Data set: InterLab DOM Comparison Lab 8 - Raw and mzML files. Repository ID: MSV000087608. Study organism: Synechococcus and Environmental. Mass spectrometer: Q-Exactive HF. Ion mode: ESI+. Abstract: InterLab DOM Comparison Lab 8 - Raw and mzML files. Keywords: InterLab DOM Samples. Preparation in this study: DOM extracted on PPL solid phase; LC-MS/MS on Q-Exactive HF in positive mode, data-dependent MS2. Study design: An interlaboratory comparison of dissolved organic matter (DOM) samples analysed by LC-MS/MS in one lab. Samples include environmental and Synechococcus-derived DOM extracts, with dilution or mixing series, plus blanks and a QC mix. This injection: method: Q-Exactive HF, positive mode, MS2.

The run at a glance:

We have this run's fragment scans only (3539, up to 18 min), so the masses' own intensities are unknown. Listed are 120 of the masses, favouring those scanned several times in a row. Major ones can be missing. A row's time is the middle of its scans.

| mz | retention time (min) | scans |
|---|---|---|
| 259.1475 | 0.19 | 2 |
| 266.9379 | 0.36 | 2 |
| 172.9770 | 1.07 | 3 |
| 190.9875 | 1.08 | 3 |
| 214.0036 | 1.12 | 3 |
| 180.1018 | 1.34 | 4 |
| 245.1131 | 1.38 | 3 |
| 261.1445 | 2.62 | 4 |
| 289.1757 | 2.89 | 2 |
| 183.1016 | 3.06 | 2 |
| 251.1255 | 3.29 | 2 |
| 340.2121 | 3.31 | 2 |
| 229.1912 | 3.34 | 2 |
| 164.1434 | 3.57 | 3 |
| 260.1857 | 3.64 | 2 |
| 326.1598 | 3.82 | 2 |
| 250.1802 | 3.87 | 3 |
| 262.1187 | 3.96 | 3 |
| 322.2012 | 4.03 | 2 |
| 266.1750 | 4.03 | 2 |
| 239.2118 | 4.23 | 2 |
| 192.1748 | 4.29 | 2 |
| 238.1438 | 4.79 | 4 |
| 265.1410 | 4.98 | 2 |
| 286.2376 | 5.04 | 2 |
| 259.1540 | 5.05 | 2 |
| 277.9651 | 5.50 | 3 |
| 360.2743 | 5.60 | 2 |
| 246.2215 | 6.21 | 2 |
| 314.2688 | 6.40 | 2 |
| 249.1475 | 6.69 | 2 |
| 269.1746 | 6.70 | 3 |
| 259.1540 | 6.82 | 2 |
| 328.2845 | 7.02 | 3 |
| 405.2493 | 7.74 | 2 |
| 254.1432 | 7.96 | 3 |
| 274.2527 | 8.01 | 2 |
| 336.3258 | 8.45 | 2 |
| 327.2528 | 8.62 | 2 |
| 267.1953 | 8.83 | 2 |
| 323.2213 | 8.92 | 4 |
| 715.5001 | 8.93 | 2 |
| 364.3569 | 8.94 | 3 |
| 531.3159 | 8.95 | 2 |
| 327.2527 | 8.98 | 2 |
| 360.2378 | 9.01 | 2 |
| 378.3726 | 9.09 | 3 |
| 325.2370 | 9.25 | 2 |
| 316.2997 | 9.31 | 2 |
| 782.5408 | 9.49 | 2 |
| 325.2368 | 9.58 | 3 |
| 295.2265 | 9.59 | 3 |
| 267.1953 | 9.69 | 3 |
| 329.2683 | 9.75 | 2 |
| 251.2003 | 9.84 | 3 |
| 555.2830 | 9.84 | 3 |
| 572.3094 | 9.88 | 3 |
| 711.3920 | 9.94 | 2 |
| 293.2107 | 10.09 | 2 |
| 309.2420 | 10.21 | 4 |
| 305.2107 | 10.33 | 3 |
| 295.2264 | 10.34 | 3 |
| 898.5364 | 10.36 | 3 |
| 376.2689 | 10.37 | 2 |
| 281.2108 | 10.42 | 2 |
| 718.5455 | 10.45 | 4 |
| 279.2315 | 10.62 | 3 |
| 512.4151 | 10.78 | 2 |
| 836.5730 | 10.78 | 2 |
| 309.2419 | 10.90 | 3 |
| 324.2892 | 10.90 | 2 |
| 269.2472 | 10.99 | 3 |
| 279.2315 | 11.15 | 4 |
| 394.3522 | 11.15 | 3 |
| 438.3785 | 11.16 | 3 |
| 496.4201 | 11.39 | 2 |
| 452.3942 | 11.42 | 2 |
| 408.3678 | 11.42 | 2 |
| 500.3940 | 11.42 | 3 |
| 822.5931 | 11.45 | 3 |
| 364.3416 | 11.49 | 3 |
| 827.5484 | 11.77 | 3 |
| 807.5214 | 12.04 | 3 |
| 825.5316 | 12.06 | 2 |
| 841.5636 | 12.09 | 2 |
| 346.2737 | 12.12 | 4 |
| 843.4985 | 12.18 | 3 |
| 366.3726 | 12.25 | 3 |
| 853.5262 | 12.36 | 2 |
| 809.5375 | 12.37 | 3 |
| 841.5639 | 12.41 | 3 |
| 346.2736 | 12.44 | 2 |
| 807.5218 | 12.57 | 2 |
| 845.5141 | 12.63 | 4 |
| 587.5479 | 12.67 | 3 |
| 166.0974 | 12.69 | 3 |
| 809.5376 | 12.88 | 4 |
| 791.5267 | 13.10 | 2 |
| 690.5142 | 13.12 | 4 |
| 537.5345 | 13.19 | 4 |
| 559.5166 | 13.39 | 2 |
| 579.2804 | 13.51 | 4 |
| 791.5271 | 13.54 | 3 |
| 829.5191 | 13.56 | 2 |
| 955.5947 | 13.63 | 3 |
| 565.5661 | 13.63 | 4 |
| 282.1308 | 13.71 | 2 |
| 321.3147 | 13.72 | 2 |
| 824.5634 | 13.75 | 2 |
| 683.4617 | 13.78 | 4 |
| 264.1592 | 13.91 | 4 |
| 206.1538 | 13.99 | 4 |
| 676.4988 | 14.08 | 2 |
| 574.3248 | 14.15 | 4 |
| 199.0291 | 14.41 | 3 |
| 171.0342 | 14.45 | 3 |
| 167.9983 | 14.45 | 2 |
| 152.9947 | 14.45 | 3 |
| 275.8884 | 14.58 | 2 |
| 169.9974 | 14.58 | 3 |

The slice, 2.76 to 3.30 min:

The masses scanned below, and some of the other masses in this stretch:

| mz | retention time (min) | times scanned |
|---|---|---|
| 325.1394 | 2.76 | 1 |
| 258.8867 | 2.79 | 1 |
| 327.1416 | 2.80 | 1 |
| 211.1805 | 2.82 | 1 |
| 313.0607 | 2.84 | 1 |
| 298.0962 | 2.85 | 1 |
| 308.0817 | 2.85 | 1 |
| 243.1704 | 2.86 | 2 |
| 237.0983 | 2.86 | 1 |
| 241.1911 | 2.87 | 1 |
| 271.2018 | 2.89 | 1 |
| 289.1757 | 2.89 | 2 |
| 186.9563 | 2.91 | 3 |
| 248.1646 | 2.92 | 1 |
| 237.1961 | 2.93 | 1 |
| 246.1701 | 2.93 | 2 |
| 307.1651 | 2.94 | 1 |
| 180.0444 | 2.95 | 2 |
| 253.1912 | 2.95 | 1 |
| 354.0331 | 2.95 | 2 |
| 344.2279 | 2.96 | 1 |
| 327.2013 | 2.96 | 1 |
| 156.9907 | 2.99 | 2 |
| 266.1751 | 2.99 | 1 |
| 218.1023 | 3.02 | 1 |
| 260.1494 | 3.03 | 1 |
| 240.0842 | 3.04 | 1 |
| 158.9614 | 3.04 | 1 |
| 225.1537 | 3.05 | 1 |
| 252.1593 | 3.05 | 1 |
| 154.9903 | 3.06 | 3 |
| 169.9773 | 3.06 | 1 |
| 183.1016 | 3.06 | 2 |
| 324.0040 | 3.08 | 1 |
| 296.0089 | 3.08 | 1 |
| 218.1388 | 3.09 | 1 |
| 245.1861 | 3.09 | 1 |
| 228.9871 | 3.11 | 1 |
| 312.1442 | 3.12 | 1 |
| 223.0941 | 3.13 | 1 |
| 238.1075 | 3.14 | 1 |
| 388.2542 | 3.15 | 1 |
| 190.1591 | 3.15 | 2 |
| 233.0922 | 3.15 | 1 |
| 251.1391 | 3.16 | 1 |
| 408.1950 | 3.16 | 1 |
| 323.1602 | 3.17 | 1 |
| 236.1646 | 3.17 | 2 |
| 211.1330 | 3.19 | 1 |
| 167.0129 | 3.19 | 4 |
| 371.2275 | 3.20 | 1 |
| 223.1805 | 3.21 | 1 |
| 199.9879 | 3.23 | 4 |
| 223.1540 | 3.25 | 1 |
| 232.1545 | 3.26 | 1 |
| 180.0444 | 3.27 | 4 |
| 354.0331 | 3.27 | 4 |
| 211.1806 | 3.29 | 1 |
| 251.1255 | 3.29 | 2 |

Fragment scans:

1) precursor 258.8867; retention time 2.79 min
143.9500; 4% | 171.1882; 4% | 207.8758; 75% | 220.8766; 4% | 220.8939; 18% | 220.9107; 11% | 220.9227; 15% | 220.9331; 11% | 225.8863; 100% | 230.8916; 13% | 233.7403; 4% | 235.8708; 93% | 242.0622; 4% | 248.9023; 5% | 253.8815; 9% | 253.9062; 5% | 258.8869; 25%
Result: Reads as iron adduct ion (Fe2C4H5NO5+). Estimated probability 0.76.

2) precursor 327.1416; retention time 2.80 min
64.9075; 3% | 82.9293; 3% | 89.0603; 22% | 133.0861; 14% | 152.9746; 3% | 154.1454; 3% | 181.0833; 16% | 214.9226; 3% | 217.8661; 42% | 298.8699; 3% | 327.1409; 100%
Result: Neutral losses: C6H10O4 to 181.0833.

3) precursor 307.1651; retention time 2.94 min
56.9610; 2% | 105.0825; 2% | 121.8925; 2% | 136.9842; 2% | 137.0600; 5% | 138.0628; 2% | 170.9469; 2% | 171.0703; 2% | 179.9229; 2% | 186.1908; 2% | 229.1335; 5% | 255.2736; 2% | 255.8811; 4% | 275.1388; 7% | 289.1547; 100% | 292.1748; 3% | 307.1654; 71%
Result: Ion formula probably C16H23N2O4+. Another ion of the same compound would help confirm this. Estimated probability 0.83.
Assigned peaks: m/z 307.1654 precursor; m/z 289.1547 C16H21N2O3+ (H2O lost); m/z 275.1388 C15H19N2O3+ (CH4O lost); m/z 229.1335 C14H17N2O+ (C2H6O3 lost); m/z 137.0600 C8H9O2+

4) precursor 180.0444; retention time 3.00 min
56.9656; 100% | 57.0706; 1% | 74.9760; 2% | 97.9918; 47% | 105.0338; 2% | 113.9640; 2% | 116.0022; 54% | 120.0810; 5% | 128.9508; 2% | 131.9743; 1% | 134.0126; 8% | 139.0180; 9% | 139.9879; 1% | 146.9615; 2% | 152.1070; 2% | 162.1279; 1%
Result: Reads as calcium adduct ion (CaC6H10N3O+). Estimated probability 0.94.

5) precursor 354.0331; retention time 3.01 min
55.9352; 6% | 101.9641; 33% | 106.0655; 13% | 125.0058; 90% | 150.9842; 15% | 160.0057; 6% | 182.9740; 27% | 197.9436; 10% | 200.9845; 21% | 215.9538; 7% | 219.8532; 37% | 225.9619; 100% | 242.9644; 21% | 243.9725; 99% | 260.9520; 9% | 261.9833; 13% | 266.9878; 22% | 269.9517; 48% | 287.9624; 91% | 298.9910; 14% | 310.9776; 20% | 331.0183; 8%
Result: Likely inorganic or metal-containing ion. Estimated probability 0.80.

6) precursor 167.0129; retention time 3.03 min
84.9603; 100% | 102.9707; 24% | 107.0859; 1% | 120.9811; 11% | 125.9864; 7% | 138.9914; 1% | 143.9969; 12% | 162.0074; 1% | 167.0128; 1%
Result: Likely inorganic or metal-containing ion. Estimated probability 0.80.

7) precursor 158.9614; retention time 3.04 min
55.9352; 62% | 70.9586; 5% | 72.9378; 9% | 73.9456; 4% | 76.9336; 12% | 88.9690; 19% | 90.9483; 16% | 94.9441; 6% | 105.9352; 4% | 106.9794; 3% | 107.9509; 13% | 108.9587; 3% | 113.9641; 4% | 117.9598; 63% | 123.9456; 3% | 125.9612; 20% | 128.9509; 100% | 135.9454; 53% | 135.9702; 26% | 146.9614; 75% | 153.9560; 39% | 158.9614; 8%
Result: Likely salt cluster ion. Estimated probability 0.80.

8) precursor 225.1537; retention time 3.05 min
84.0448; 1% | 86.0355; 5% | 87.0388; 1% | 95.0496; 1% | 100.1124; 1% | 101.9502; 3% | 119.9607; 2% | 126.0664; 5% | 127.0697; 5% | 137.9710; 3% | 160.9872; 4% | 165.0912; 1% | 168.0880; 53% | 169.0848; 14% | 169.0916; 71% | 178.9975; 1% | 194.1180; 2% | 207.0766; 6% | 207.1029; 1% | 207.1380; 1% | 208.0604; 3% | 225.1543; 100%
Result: Composition C10H18N5O+; not identified further. The selected precursor is its M+1 isotope peak.

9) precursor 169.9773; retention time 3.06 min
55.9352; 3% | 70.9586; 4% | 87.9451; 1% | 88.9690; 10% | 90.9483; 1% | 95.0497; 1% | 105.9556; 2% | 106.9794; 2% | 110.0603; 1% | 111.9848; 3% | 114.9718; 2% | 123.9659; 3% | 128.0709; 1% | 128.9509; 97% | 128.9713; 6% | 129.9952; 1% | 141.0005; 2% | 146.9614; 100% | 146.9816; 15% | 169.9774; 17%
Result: Likely inorganic or metal-containing ion. Estimated probability 0.80.

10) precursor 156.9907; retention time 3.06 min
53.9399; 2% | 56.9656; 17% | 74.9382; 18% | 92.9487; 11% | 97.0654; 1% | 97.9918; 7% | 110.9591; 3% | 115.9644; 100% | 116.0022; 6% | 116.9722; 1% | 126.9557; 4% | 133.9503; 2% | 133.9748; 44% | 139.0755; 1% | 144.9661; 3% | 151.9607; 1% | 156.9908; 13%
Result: Likely inorganic or metal-containing ion. Estimated probability 0.80.

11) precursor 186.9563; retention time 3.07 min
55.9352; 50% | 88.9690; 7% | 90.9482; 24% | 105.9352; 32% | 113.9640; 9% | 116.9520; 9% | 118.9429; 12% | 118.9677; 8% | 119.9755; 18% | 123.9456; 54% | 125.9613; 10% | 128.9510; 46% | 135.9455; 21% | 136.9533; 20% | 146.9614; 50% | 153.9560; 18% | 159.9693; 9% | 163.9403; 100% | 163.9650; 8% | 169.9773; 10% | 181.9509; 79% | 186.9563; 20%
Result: Likely inorganic or metal-containing ion. Estimated probability 0.80.

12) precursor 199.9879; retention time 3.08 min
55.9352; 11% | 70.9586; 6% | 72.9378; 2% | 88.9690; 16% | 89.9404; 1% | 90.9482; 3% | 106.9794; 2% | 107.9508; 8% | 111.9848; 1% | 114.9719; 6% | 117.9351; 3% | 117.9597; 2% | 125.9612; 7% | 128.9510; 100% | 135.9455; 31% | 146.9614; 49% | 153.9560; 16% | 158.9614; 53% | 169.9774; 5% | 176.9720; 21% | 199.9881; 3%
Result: Likely inorganic or metal-containing ion. Estimated probability 0.80.

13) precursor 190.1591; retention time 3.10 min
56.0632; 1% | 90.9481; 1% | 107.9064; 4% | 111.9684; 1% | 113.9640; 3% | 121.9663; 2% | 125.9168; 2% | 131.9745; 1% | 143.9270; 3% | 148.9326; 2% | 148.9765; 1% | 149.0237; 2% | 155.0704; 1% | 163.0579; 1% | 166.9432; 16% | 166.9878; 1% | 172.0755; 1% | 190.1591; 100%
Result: Ion formula probably C13H20N+. May be an in-source fragment.

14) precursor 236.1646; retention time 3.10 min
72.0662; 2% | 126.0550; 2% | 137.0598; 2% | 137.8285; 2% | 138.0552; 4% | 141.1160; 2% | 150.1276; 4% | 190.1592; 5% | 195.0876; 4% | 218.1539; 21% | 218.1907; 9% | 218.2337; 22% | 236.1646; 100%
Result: Ion formula probably C14H22NO2+. Estimated probability 0.79.
Assigned peaks: m/z 236.1646 precursor; m/z 218.1539 C14H20NO+ (H2O lost); m/z 190.1592 C13H20N+ (CH2O2 lost); m/z 150.1276 C10H16N+ (C4H6O2 lost); m/z 138.0552 C7H8NO2+ (C7H14 lost); m/z 137.0598 C8H9O2+ (C6H13N lost); m/z 126.0550 C6H8NO2+
Possible structures for C14H21NO2 [M+H]+ (probability): 11% N,O-Didesmethyltramadol, CNCC1CCCCC1(O)c1cccc(O)c1; 89% something else

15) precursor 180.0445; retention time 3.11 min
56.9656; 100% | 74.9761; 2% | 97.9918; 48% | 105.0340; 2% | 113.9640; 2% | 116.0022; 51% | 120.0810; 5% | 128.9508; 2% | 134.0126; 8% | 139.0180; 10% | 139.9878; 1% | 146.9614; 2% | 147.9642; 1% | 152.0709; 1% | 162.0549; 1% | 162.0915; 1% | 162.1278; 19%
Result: Reads as calcium adduct ion (CaC6H10N3O+). Estimated probability 0.94.

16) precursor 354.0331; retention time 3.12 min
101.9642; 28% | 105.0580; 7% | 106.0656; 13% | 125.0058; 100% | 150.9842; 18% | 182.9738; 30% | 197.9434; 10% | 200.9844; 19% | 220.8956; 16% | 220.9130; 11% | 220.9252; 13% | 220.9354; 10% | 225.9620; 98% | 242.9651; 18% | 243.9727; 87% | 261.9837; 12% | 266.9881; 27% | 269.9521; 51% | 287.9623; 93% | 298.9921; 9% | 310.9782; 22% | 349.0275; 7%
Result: Likely inorganic or metal-containing ion. Estimated probability 0.80.

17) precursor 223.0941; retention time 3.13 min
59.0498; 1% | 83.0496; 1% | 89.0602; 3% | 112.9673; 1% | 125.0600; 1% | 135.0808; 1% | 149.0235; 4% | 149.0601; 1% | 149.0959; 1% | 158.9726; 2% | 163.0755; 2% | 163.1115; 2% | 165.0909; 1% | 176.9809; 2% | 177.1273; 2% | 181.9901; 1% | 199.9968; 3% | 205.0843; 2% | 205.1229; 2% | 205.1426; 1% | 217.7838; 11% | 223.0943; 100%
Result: Composition C10H16NaO4+; not identified further. Another ion of the same compound would help confirm this.

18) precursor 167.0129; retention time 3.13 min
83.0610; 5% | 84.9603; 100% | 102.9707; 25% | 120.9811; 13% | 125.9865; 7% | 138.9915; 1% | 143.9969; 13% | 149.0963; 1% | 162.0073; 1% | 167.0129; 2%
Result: Likely inorganic or metal-containing ion. Estimated probability 0.80.

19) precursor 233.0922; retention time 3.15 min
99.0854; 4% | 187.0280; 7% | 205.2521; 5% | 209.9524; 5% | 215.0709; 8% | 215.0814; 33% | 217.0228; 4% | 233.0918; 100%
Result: Tentatively nalidixic acid, CCn1cc(C(=O)O)c(=O)c2ccc(C)nc21 (C12H12N2O3, [M+H]+).

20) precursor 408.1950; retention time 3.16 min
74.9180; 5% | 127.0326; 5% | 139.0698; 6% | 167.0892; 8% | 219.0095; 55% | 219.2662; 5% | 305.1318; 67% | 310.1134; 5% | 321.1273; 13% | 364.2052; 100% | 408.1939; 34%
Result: Ion formula probably C20H30N3O4S+. Estimated probability 0.85.
Assigned peaks: m/z 408.1939 precursor; m/z 364.2052 C19H30N3O2S+ (CO2 lost); m/z 321.1273 C16H21N2O3S+ (C4H9NO lost); m/z 305.1318 C16H21N2O2S+; m/z 219.0095 C9H5N3O2S+•; m/z 167.0892 C10H15S+; m/z 127.0326 C5H7N2S+

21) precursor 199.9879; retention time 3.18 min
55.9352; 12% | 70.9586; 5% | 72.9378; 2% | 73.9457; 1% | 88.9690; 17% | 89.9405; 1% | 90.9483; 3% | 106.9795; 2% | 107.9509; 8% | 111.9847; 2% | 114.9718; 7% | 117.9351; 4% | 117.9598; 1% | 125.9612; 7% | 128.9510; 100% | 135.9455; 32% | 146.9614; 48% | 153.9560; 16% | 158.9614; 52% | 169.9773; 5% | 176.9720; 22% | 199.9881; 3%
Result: Likely inorganic or metal-containing ion. Estimated probability 0.80.

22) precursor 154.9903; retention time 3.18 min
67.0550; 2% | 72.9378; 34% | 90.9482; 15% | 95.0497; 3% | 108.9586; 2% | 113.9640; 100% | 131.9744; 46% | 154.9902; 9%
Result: Likely inorganic or metal-containing ion. Estimated probability 0.80.

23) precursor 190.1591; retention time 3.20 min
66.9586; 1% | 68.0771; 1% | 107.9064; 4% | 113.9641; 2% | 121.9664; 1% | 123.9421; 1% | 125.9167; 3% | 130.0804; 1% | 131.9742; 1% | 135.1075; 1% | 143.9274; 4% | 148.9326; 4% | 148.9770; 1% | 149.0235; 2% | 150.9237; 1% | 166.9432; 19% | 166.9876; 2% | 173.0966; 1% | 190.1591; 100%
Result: Ion formula probably C13H20N+. May be an in-source fragment.

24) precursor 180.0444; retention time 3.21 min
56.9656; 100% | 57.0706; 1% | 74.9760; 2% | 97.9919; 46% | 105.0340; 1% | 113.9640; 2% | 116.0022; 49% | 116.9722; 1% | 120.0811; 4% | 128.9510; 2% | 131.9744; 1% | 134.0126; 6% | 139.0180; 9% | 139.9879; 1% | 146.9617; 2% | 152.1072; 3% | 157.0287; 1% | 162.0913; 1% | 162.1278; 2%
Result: Reads as calcium adduct ion (CaC6H10N3O+). Estimated probability 0.94.

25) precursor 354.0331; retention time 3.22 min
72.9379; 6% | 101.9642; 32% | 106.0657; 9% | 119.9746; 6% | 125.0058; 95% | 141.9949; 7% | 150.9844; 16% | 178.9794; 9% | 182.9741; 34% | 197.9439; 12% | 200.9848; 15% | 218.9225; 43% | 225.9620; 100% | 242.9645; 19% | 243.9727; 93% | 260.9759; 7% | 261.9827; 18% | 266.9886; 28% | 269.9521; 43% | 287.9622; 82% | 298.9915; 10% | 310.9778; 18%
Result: Likely inorganic or metal-containing ion. Estimated probability 0.80.

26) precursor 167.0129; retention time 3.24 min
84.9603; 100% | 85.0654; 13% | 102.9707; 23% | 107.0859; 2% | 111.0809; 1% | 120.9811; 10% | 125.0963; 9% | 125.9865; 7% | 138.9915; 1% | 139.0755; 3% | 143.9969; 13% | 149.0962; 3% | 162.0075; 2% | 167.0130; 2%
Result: Reads as calcium adduct ion (CaC5H7N2O2+). Estimated probability 0.54.

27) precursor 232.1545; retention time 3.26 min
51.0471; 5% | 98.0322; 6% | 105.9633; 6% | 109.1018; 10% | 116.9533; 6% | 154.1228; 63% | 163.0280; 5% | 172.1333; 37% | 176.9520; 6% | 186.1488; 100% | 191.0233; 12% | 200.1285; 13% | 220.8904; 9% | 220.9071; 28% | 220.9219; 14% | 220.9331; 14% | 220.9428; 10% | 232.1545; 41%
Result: Tentative formulas, best first: C11H22NO4+, score 0.88. If right, neutral C11H21NO4, [M+H]+. If C11H22NO4+: fragment formulas: 200.1285 C10H18NO3+, 186.1488 C10H20NO2+, 172.1333 C9H18NO2+, 154.1228 C9H16NO+, 109.1018 C8H13+. Neutral losses: CH4O to 200.1285, CH2O2 to 186.1488, C2H4O2 to 172.1333.

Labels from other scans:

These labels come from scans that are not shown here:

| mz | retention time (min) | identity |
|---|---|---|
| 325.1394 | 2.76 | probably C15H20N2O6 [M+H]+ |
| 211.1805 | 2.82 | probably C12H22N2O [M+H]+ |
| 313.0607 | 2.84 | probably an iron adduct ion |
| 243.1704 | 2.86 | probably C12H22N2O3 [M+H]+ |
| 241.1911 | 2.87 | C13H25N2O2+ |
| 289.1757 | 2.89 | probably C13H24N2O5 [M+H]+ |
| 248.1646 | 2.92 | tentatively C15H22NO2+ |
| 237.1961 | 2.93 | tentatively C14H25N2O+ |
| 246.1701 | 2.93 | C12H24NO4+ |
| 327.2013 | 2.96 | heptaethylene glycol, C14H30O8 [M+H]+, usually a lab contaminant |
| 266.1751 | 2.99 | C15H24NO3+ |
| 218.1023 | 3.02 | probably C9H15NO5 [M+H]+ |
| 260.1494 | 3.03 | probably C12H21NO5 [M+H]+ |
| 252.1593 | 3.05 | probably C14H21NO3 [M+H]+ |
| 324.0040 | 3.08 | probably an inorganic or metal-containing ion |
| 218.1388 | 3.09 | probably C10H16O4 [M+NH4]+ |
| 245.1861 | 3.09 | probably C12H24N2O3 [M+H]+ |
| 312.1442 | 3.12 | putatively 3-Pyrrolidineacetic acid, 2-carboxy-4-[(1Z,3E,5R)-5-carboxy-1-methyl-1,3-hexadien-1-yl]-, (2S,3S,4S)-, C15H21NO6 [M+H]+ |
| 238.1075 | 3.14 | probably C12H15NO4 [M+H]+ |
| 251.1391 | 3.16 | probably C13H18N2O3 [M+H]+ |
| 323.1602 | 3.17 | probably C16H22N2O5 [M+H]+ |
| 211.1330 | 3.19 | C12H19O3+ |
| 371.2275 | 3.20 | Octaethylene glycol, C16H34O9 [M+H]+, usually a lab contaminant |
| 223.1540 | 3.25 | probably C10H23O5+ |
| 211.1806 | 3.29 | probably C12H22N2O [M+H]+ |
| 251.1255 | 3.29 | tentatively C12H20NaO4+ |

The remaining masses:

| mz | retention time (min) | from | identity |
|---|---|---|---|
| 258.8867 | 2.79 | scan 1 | probably an iron adduct ion |
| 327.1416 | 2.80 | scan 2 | not assigned |
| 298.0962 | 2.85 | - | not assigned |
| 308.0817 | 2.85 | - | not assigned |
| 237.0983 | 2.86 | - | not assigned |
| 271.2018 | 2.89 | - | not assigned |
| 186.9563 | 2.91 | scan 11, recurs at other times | probably an inorganic or metal-containing ion (perhaps background, or a peak's tail) |
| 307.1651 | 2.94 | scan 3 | tentatively C16H23N2O4+ |
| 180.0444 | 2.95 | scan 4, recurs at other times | probably a calcium adduct ion (perhaps background, or a peak's tail) |
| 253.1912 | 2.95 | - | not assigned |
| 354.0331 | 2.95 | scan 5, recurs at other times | probably an inorganic or metal-containing ion (perhaps background, or a peak's tail) |
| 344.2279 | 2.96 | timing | probably [M+NH4]+ of the molecule that gives 327.2013 (heptaethylene glycol), usually a lab contaminant |
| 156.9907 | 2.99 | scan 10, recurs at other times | probably an inorganic or metal-containing ion (perhaps background, or a peak's tail) |
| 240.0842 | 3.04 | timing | probably [M+Na]+ of the molecule that gives 218.1023 (C9H15NO5) |
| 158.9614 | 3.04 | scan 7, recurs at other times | probably a salt cluster ion (perhaps background, or a peak's tail) |
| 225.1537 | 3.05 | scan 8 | perhaps an isotope peak of C10H18N5O+ |
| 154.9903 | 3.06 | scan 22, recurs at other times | probably an inorganic or metal-containing ion (perhaps background, or a peak's tail) |
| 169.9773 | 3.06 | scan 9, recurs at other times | probably an inorganic or metal-containing ion (perhaps background, or a peak's tail) |
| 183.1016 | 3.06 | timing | probably [M+H-H2O]+ of the molecule that gives 218.1388 (C10H16O4) |
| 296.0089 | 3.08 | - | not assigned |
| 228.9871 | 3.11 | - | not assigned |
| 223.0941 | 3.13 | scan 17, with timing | probably [M+Na]+ of the molecule that gives 218.1388 (C10H16O4) |
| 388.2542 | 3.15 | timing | probably [M+NH4]+ of the molecule that gives 371.2275 (Octaethylene glycol), usually a lab contaminant |
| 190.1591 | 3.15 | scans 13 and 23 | tentatively C13H20N+ |
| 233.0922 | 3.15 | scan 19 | tentatively nalidixic acid, C12H12N2O3 [M+H]+ |
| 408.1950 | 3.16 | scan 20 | tentatively C20H30N3O4S+ |
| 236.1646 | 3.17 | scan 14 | tentatively C14H22NO2+ |
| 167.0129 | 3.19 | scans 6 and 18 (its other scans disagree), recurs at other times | probably an inorganic or metal-containing ion (perhaps background, or a peak's tail) |
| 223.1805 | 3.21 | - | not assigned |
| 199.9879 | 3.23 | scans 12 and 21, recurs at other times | probably an inorganic or metal-containing ion (perhaps background, or a peak's tail) |
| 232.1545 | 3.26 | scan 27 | not assigned |
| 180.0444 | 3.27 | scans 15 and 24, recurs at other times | probably a calcium adduct ion (perhaps background, or a peak's tail) |
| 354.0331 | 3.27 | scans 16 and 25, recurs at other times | probably an inorganic or metal-containing ion (perhaps background, or a peak's tail) |

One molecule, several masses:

- At 2.96 min, 2 masses probably come from one molecule, heptaethylene glycol (C14H30O8), usually a lab contaminant: 327.2013 [M+H]+ and 344.2279 [M+NH4]+.
- At 3.02 min, 2 masses probably come from one molecule, C9H15NO5: 218.1023 [M+H]+ and 240.0842 [M+Na]+.
- At 3.09 min, 3 masses probably come from one molecule, C10H16O4: 218.1388 [M+NH4]+, 223.0941 [M+Na]+ and 183.1016 [M+H-H2O]+.
- At 3.20 min, 2 masses probably come from one molecule, Octaethylene glycol (C16H34O9), usually a lab contaminant: 371.2275 [M+H]+ and 388.2542 [M+NH4]+.